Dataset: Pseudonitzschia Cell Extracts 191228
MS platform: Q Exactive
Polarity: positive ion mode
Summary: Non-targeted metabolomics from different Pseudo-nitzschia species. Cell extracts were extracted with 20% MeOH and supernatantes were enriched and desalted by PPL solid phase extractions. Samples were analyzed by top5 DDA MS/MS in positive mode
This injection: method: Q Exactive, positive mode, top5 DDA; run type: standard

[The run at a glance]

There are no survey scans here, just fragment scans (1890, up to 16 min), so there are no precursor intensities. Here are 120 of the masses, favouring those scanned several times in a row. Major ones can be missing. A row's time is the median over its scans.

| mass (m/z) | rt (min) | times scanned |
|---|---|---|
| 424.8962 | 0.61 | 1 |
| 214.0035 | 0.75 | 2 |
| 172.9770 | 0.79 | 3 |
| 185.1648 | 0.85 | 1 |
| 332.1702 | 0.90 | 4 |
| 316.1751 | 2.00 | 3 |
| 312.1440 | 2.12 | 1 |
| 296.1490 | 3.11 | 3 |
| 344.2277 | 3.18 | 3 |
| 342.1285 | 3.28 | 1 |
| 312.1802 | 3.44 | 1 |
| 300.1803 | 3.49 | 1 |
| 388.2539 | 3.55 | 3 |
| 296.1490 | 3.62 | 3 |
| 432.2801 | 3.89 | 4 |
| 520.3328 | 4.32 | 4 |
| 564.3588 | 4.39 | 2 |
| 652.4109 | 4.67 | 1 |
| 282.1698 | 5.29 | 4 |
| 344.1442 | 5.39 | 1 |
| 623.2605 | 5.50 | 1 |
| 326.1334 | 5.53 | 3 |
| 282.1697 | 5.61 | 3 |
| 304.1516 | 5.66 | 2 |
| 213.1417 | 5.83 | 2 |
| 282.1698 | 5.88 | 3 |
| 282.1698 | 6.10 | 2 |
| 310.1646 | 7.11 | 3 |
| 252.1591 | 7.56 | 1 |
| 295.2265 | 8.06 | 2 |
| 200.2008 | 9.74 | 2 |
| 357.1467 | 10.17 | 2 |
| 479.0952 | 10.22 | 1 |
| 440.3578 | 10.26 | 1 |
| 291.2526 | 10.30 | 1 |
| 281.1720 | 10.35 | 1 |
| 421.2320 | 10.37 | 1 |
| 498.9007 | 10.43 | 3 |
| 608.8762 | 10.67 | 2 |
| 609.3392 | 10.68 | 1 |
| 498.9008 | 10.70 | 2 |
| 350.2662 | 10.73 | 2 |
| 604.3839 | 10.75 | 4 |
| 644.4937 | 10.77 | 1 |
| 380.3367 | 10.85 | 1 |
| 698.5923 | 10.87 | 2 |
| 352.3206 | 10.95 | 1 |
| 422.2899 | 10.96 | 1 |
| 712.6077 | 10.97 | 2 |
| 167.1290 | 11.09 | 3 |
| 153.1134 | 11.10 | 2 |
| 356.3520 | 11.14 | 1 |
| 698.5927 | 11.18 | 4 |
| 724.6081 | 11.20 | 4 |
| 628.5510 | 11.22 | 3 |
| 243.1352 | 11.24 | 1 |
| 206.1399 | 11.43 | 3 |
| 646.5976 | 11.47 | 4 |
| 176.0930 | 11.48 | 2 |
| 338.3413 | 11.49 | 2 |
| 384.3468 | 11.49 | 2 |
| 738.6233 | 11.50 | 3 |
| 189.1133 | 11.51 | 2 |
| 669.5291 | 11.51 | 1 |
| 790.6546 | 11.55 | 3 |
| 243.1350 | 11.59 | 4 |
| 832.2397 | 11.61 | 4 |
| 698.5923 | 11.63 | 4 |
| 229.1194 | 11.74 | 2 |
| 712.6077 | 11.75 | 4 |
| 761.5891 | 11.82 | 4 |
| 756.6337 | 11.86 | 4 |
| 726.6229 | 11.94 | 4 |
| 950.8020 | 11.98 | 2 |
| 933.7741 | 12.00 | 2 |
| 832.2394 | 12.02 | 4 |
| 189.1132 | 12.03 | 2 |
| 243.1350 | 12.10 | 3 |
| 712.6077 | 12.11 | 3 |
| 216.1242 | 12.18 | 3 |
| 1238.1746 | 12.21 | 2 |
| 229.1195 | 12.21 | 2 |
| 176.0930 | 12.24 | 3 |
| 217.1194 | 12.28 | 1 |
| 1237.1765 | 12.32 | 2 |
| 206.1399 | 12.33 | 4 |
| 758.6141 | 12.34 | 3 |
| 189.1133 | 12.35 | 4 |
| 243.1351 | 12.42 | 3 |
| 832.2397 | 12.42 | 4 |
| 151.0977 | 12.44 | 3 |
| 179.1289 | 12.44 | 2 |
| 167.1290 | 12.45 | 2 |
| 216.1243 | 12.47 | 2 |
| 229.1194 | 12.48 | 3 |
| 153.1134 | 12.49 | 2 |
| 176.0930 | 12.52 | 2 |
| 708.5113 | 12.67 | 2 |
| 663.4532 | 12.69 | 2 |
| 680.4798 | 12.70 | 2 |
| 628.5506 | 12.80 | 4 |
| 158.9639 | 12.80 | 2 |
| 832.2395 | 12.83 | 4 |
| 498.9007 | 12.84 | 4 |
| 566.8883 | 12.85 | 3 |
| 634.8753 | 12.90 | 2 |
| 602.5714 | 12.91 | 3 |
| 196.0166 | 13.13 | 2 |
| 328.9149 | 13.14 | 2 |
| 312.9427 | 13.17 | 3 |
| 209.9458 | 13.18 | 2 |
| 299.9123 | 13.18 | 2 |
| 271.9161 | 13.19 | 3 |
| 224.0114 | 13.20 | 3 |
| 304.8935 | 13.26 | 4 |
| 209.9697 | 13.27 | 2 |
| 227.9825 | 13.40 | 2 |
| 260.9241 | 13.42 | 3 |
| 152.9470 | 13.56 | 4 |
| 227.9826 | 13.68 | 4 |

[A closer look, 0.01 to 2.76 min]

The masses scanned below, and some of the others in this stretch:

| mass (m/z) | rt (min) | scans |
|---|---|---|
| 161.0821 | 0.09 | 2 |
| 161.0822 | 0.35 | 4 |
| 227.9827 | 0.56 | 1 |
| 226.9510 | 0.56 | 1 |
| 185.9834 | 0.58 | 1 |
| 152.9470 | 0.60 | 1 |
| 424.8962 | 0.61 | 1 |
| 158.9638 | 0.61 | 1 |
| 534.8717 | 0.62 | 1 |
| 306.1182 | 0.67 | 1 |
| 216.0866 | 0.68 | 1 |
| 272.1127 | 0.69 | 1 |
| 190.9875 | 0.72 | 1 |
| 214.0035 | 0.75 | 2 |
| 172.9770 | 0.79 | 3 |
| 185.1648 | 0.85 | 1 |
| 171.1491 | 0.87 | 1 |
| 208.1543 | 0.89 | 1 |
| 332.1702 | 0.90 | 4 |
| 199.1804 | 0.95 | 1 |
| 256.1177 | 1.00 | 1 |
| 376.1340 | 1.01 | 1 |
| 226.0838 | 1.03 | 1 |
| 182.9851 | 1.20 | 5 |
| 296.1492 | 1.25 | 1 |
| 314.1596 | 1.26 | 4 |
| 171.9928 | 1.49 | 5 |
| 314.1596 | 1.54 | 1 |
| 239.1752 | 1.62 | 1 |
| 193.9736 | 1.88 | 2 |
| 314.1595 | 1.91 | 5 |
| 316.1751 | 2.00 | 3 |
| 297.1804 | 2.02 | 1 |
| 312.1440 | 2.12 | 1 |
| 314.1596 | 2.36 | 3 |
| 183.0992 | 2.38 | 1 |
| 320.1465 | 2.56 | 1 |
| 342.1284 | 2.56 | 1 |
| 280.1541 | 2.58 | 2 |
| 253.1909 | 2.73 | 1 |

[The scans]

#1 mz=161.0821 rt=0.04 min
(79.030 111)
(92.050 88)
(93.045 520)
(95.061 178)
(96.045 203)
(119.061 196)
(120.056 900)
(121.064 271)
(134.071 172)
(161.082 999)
Ion formula C8H9N4+; adduct and structure open. Confidence 1.00.
Assigned peaks:
79.030 C4H3N2+ loss of C4H6N2
92.050 C6H6N+ loss of C2H3N3
93.045 C5H5N2+ loss of C3H4N2
95.061 C5H7N2+ loss of C3H2N2
119.061 C7H7N2+ loss of CH2N2
120.056 C6H6N3+ loss of C2H3N
121.064 C6H7N3+•
134.071 C7H8N3+ loss of HCN
161.082 C8H9N4+ precursor

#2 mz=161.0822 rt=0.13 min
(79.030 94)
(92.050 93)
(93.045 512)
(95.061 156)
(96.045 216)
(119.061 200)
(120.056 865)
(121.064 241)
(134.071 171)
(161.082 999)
Ion formula C8H9N4+; adduct and structure open. Confidence 1.00.
Assigned peaks:
79.030 C4H3N2+ loss of C4H6N2
92.050 C6H6N+ loss of C2H3N3
93.045 C5H5N2+ loss of C3H4N2
95.061 C5H7N2+ loss of C3H2N2
119.061 C7H7N2+ loss of CH2N2
120.056 C6H6N3+ loss of C2H3N
121.064 C6H7N3+•
134.071 C7H8N3+ loss of HCN
161.082 C8H9N4+ precursor

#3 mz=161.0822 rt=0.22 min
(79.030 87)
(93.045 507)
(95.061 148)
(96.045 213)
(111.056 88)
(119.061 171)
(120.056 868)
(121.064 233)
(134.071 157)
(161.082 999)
Ion formula C8H9N4+; adduct and structure open. Confidence 1.00.
Assigned peaks:
79.030 C4H3N2+ loss of C4H6N2
93.045 C5H5N2+ loss of C3H4N2
95.061 C5H7N2+ loss of C3H2N2
119.061 C7H7N2+ loss of CH2N2
120.056 C6H6N3+ loss of C2H3N
121.064 C6H7N3+•
134.071 C7H8N3+ loss of HCN
161.082 C8H9N4+ precursor

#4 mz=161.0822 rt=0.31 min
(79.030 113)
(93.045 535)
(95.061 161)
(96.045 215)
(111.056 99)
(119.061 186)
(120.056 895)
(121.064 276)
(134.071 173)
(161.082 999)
Ion formula C8H9N4+; adduct and structure open. Confidence 1.00.
Assigned peaks:
79.030 C4H3N2+ loss of C4H6N2
93.045 C5H5N2+ loss of C3H4N2
95.061 C5H7N2+ loss of C3H2N2
119.061 C7H7N2+ loss of CH2N2
120.056 C6H6N3+ loss of C2H3N
121.064 C6H7N3+•
134.071 C7H8N3+ loss of HCN
161.082 C8H9N4+ precursor

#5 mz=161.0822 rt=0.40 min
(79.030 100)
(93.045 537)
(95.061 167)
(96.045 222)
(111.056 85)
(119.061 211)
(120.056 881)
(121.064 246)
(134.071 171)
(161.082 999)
Ion formula C8H9N4+; adduct and structure open. Confidence 1.00.
Assigned peaks:
79.030 C4H3N2+ loss of C4H6N2
93.045 C5H5N2+ loss of C3H4N2
95.061 C5H7N2+ loss of C3H2N2
119.061 C7H7N2+ loss of CH2N2
120.056 C6H6N3+ loss of C2H3N
121.064 C6H7N3+•
134.071 C7H8N3+ loss of HCN
161.082 C8H9N4+ precursor

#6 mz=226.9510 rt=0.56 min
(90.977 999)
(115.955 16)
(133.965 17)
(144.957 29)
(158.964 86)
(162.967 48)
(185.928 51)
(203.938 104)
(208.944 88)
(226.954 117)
Reads as salt cluster ion. Confidence 0.80.

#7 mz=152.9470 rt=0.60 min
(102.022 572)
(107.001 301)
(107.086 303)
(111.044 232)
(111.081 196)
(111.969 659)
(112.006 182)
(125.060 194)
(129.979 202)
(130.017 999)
Unassigned.

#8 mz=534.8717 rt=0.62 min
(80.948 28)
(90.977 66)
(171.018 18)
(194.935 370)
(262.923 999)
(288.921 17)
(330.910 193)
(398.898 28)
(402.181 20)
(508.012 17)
Reads as inorganic or metal-containing ion. Confidence 0.80.

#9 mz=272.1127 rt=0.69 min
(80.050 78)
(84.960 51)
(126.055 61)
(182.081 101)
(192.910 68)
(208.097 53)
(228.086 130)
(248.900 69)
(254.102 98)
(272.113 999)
Likely formula C12H17NO6 ([M+H]+, ion C12H18NO6+). Confidence 0.78.
Candidates for C12H17NO6 [M+H]+, with the chance of each:
O=C(O)CC12OC3CCCOC3C1CNC2C(=O)O, p=0.20
CC(=CCC(=O)O)C1CNC(C(=O)O)C1CC(=O)O, p=0.08
O=C(O)CCC1CC(O)C2CCC(C(=O)O)N2C1=O, p=0.05
not listed, p=0.67
Assigned peaks:
80.050 C5H6N+
126.055 C6H8NO2+
182.081 C9H12NO3+ loss of C3H6O3
208.097 C11H14NO3+ loss of CH2O2 + H2O
228.086 C10H14NO5+ loss of C2H4O
254.102 C12H16NO5+ loss of H2O
272.113 C12H18NO6+ precursor

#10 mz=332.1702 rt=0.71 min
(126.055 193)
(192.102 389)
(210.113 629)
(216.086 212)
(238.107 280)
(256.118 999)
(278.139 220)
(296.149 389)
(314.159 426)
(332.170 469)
Likely formula C15H25NO7 ([M+H]+, ion C15H26NO7+). Confidence 0.96. Class: Carboxylic acids and derivatives.
Assigned peaks:
126.055 C6H8NO2+
210.113 C11H16NO3+
216.086 C9H14NO5+
256.118 C12H18NO5+ loss of C3H8O2
278.139 C15H20NO4+ loss of 3 H2O
332.170 C15H26NO7+ precursor

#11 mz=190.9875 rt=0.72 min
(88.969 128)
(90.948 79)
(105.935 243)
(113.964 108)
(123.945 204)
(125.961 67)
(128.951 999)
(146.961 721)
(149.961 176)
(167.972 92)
Reads as inorganic or metal-containing ion. Confidence 0.80.

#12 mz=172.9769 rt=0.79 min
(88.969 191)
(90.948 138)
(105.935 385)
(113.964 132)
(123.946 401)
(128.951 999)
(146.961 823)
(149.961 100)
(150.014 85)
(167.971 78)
Reads as inorganic or metal-containing ion. Confidence 0.80.

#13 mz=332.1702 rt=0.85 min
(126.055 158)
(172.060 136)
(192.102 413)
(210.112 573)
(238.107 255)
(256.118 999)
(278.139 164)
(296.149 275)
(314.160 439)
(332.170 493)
Likely formula C15H25NO7 ([M+H]+, ion C15H26NO7+). Confidence 0.97. Class: Carboxylic acids and derivatives.
Assigned peaks:
126.055 C6H8NO2+
172.060 C7H10NO4+
210.112 C11H16NO3+
238.107 C12H16NO4+
256.118 C12H18NO5+ loss of C3H8O2
278.139 C15H20NO4+ loss of 3 H2O
332.170 C15H26NO7+ precursor

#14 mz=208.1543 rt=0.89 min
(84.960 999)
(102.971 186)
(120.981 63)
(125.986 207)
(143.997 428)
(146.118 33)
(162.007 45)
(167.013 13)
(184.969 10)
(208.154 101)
Tentative composition C9H22NO4+. A better scan would help confirm this. Some main peaks are unassigned, so the spectrum may be mixed.

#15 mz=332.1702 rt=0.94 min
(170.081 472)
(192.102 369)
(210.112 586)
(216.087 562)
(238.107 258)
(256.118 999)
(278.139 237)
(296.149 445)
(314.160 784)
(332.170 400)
Likely formula C15H25NO7 ([M+H]+, ion C15H26NO7+). Confidence 0.97. Class: Carboxylic acids and derivatives.
Assigned peaks:
170.081 C8H12NO3+
210.112 C11H16NO3+
216.087 C9H14NO5+
238.107 C12H16NO4+
256.118 C12H18NO5+ loss of C3H8O2
278.139 C15H20NO4+ loss of 3 H2O
314.160 C15H24NO6+ loss of H2O
332.170 C15H26NO7+ precursor

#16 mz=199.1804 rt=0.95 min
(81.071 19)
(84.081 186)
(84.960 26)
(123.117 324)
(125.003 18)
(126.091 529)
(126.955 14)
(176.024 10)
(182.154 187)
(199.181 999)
Tentatively N-(2,2,6,6-tetramethylpiperidin-4-yl)acetamide, CC(=O)NC1CC(C)(C)NC(C)(C)C1 (C11H22N2O, [M+H]+). Confidence 0.53.
Candidates for C11H22N2O [M+H]+, with the chance of each:
N-(2,2,6,6-tetramethylpiperidin-4-yl)acetamide, CC(=O)NC1CC(C)(C)NC(C)(C)C1, p=0.53
not listed, p=0.47
Assigned peaks:
84.081 C5H10N+
123.117 C9H15+ loss of C2H8N2O
126.091 C7H12NO+ loss of C4H11N
182.154 C11H20NO+ loss of NH3
199.181 C11H23N2O+ precursor

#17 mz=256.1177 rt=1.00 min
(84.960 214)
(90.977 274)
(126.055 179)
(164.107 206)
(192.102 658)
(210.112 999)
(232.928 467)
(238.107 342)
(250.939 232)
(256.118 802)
Likely formula C12H17NO5 ([M+H]+, ion C12H18NO5+). Confidence 0.78. Class: Carboxylic acids and derivatives.
Assigned peaks:
126.055 C6H8NO2+
164.107 C10H14NO+ loss of C2H4O4
192.102 C11H14NO2+ loss of CH2O2 + H2O
210.112 C11H16NO3+ loss of CH2O2
238.107 C12H16NO4+ loss of H2O
256.118 C12H18NO5+ precursor

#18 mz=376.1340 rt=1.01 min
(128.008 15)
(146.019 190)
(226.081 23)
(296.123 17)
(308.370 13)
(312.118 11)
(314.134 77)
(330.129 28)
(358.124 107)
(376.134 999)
Tentative composition C18H22N3O4S+. Confidence 0.59.
Assigned peaks:
128.008 C3H2N3O3+
146.019 C9H6S+•
226.081 C15H14S+•
296.123 C17H18N3S+ loss of CH4O4
312.118 C17H18N3OS+ loss of CH2O2 + H2O
314.134 C17H20N3OS+ loss of CH2O3
330.129 C17H20N3O2S+ loss of CH2O2
358.124 C18H20N3O3S+ loss of H2O
376.134 C18H22N3O4S+ precursor

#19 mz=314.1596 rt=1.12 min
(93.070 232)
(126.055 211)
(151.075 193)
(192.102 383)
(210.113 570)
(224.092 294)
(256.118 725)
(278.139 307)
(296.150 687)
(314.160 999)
Likely formula C15H23NO6 ([M+H]+, ion C15H24NO6+). Confidence 0.83.
Assigned peaks:
93.070 C7H9+
126.055 C6H8NO2+
151.075 C9H11O2+
192.102 C11H14NO2+
210.113 C11H16NO3+
224.092 C11H14NO4+ loss of C4H10O2
256.118 C12H18NO5+ loss of C3H6O
278.139 C15H20NO4+ loss of 2 H2O
296.150 C15H22NO5+ loss of H2O
314.160 C15H24NO6+ precursor

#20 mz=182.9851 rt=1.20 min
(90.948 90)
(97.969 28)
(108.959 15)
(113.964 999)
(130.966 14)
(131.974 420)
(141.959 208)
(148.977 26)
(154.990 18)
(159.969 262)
Reads as inorganic or metal-containing ion. Confidence 0.80.

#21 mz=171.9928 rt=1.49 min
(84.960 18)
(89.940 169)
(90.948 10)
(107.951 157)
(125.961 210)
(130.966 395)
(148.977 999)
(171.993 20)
Reads as inorganic or metal-containing ion. Confidence 0.80.

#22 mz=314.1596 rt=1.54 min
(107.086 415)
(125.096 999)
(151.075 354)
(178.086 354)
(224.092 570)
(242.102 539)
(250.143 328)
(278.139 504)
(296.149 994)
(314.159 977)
Likely formula C15H23NO6 ([M+H]+, ion C15H24NO6+). Confidence 0.90. Class: Carboxylic acids and derivatives.
Assigned peaks:
107.086 C8H11+
125.096 C8H13O+
151.075 C9H11O2+
178.086 C10H12NO2+
224.092 C11H14NO4+ loss of C4H10O2
242.102 C11H16NO5+ loss of C4H8O
278.139 C15H20NO4+ loss of 2 H2O
314.159 C15H24NO6+ precursor

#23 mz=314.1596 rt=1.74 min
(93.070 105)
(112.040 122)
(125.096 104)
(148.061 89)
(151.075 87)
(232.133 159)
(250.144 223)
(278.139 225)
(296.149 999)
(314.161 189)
Likely formula C15H23NO6 ([M+H]+, ion C15H24NO6+). Confidence 0.87.
Candidates for C15H23NO6 [M+H]+, with the chance of each:
CC(=CCCC(C)C(=O)O)C1CNC(C(=O)O)C1CC(=O)O, p=0.12
not listed, p=0.88
Assigned peaks:
93.070 C7H9+
112.040 C5H6NO2+
125.096 C8H13O+
148.061 C5H10NO4+
151.075 C9H11O2+
232.133 C14H18NO2+
250.144 C14H20NO3+ loss of CH2O2 + H2O
278.139 C15H20NO4+ loss of 2 H2O
296.149 C15H22NO5+ loss of H2O
314.161 C15H24NO6+ precursor

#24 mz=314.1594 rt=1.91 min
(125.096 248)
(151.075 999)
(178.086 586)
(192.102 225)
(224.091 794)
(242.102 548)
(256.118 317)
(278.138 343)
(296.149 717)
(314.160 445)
Likely formula C15H23NO6 ([M+H]+, ion C15H24NO6+). Confidence 0.91. Class: Carboxylic acids and derivatives.
Assigned peaks:
125.096 C8H13O+
151.075 C9H11O2+
178.086 C10H12NO2+
192.102 C11H14NO2+
242.102 C11H16NO5+ loss of C4H8O
256.118 C12H18NO5+ loss of C3H6O
296.149 C15H22NO5+ loss of H2O
314.160 C15H24NO6+ precursor

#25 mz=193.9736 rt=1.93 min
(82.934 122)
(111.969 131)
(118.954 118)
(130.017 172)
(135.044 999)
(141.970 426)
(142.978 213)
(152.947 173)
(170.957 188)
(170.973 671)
Reads as inorganic or metal-containing ion. Confidence 0.80.

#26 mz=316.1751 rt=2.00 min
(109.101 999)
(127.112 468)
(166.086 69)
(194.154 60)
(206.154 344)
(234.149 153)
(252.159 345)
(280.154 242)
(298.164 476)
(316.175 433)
Likely formula C15H25NO6 ([M+H]+, ion C15H26NO6+). Confidence 0.83. Class: Carboxylic acids and derivatives.
Assigned peaks:
109.101 C8H13+
127.112 C8H15O+
166.086 C9H12NO2+
194.154 C12H20NO+
206.154 C13H20NO+
234.149 C14H20NO2+
252.159 C14H22NO3+ loss of CH2O2 + H2O
316.175 C15H26NO6+ precursor

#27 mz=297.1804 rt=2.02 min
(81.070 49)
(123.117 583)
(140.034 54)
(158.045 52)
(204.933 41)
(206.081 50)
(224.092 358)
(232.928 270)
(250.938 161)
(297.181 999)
Tentative composition C15H25N2O4+. This spectrum alone may not be enough to confirm it. Confidence 0.77.
Assigned peaks:
81.070 C6H9+
123.117 C9H15+
140.034 C6H6NO3+
158.045 C6H8NO4+
224.092 C11H14NO4+ loss of C4H11N
297.181 C15H25N2O4+ precursor

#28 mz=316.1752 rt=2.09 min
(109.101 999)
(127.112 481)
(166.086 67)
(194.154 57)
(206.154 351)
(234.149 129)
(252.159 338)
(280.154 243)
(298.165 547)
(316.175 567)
Likely formula C15H25NO6 ([M+H]+, ion C15H26NO6+). Confidence 0.83. Class: Carboxylic acids and derivatives.
Assigned peaks:
109.101 C8H13+
127.112 C8H15O+
166.086 C9H12NO2+
194.154 C12H20NO+
206.154 C13H20NO+
234.149 C14H20NO2+
252.159 C14H22NO3+ loss of CH2O2 + H2O
280.154 C15H22NO4+ loss of 2 H2O
298.165 C15H24NO5+ loss of H2O
316.175 C15H26NO6+ precursor

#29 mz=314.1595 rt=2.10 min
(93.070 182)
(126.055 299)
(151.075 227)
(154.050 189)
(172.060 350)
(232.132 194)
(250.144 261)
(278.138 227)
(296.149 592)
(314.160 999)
Likely formula C15H23NO6 ([M+H]+, ion C15H24NO6+). Confidence 0.77.
Assigned peaks:
93.070 C7H9+
126.055 C6H8NO2+
151.075 C9H11O2+
154.050 C7H8NO3+
172.060 C7H10NO4+
250.144 C14H20NO3+ loss of CH2O2 + H2O
296.149 C15H22NO5+ loss of H2O
314.160 C15H24NO6+ precursor

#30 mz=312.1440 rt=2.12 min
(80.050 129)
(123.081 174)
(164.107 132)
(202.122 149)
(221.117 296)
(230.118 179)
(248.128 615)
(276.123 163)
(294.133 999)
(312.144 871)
Ion formula C15H22NO6+; adduct and structure open. Confidence 1.00.
Assigned peaks:
80.050 C5H6N+
123.081 C8H11O+
164.107 C10H14NO+
202.122 C13H16NO+
221.117 C13H17O3+ loss of C2H5NO3
230.118 C14H16NO2+
248.128 C14H18NO3+ loss of CH2O2 + H2O
276.123 C15H18NO4+ loss of 2 H2O
312.144 C15H22NO6+ precursor

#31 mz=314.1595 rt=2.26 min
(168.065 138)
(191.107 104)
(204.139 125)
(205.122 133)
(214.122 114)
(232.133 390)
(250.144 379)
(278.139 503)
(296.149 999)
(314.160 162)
Likely formula C15H23NO6 ([M+H]+, ion C15H24NO6+). Confidence 0.93.
Assigned peaks:
168.065 C8H10NO3+
191.107 C12H15O2+
204.139 C13H18NO+
205.122 C13H17O2+
214.122 C14H16NO+
232.133 C14H18NO2+
250.144 C14H20NO3+ loss of CH2O2 + H2O
278.139 C15H20NO4+ loss of 2 H2O
296.149 C15H22NO5+ loss of H2O
314.160 C15H24NO6+ precursor

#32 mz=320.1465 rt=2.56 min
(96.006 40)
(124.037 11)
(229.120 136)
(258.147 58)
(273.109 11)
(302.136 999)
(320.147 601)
Likely formula C15H23NO5 ([M+Na]+, ion C15H23NNaO5+).

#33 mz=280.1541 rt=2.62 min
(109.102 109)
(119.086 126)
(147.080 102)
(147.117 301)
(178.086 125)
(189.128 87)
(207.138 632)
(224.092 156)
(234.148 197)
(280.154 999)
Ion formula C15H22NO4+; adduct and structure open. Confidence 1.00.
Assigned peaks:
109.102 C8H13+
119.086 C9H11+
147.080 C10H11O+
147.117 C11H15+
178.086 C10H12NO2+
189.128 C13H17O+ loss of C2H5NO3
207.138 C13H19O2+ loss of C2H3NO2
224.092 C11H14NO4+ loss of C4H8
234.148 C14H20NO2+ loss of CH2O2
280.154 C15H22NO4+ precursor

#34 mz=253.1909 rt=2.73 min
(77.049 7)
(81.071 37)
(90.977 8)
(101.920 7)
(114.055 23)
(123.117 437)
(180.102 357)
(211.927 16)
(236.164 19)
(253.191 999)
Likely formula C14H24N2O2 ([M+H]+, ion C14H25N2O2+). Confidence 0.93.
Candidates for C14H24N2O2 [M+H]+, with the chance of each:
CC1CC(=O)N(C2CC(C)(C)NC(C)(C)C2)C1=O, p=0.34
1-(2,2,6,6-tetramethylpiperidin-4-yl)piperidine-2,6-dione, CC1(C)CC(N2C(=O)CCCC2=O)CC(C)(C)N1, p=0.15
not listed, p=0.51
Assigned peaks:
81.071 C6H9+
114.055 C5H8NO2+
123.117 C9H15+
180.102 C10H14NO2+ loss of C4H11N
236.164 C14H22NO2+ loss of NH3
253.191 C14H25N2O2+ precursor

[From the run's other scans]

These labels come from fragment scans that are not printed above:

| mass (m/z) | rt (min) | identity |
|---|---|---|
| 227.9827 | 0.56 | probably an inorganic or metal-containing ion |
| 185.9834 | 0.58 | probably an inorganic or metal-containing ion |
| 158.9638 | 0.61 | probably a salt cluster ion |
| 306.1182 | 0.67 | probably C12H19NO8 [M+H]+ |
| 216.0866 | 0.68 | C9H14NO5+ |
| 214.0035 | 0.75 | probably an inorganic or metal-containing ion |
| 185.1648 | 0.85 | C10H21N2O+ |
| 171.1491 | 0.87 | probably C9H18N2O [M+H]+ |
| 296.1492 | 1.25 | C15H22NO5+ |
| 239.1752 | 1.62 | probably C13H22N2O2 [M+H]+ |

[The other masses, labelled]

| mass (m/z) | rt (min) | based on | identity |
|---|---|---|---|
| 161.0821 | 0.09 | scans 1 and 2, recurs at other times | C8H9N4+ (perhaps background, or a peak's tail) |
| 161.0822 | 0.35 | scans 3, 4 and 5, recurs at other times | C8H9N4+ (perhaps background, or a peak's tail) |
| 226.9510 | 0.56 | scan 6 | probably a salt cluster ion |
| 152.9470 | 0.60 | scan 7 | unassigned |
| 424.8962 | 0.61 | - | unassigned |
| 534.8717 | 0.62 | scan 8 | probably an inorganic or metal-containing ion |
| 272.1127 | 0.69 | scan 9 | probably C12H17NO6 [M+H]+ |
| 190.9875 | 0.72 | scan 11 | probably an inorganic or metal-containing ion |
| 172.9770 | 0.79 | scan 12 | probably an inorganic or metal-containing ion |
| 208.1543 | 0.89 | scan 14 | tentatively C9H22NO4+ (the spectrum may be mixed) |
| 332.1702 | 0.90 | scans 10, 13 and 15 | probably C15H25NO7 [M+H]+ |
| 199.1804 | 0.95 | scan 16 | tentatively N-(2,2,6,6-tetramethylpiperidin-4-yl)acetamide, C11H22N2O [M+H]+, usually a lab contaminant |
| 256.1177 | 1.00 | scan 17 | probably C12H17NO5 [M+H]+ |
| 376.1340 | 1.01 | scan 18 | tentatively C18H22N3O4S+ |
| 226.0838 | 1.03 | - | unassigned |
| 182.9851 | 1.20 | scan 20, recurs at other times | probably an inorganic or metal-containing ion (perhaps background, or a peak's tail) |
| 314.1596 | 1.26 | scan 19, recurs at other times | probably C15H23NO6 [M+H]+ (perhaps background, or a peak's tail) |
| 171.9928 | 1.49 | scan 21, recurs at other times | probably an inorganic or metal-containing ion (perhaps background, or a peak's tail) |
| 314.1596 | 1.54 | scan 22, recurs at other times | probably C15H23NO6 [M+H]+ (perhaps background, or a peak's tail) |
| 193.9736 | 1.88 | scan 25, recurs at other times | probably an inorganic or metal-containing ion (perhaps background, or a peak's tail) |
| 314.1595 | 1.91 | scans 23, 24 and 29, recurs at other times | probably C15H23NO6 [M+H]+ (perhaps background, or a peak's tail) |
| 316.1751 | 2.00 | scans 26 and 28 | probably C15H25NO6 [M+H]+ |
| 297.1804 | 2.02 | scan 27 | tentatively C15H25N2O4+ |
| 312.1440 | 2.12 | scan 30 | C15H22NO6+ |
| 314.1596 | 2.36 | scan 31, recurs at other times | probably C15H23NO6 [M+H]+ (perhaps background, or a peak's tail) |
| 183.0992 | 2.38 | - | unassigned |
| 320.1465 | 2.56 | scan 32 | probably C15H23NO5 [M+Na]+ |
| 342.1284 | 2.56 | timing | probably [M+2Na-H]+ of the molecule that gives 320.1465 (C15H23NO5) |
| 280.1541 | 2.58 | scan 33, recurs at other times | C15H22NO4+ (perhaps background, or a peak's tail) |
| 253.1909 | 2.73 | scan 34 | probably C14H24N2O2 [M+H]+ |

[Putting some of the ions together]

- At 2.56 min, 2 masses probably come from one molecule, C15H23NO5: 320.1465 [M+Na]+ and 342.1284 [M+2Na-H]+.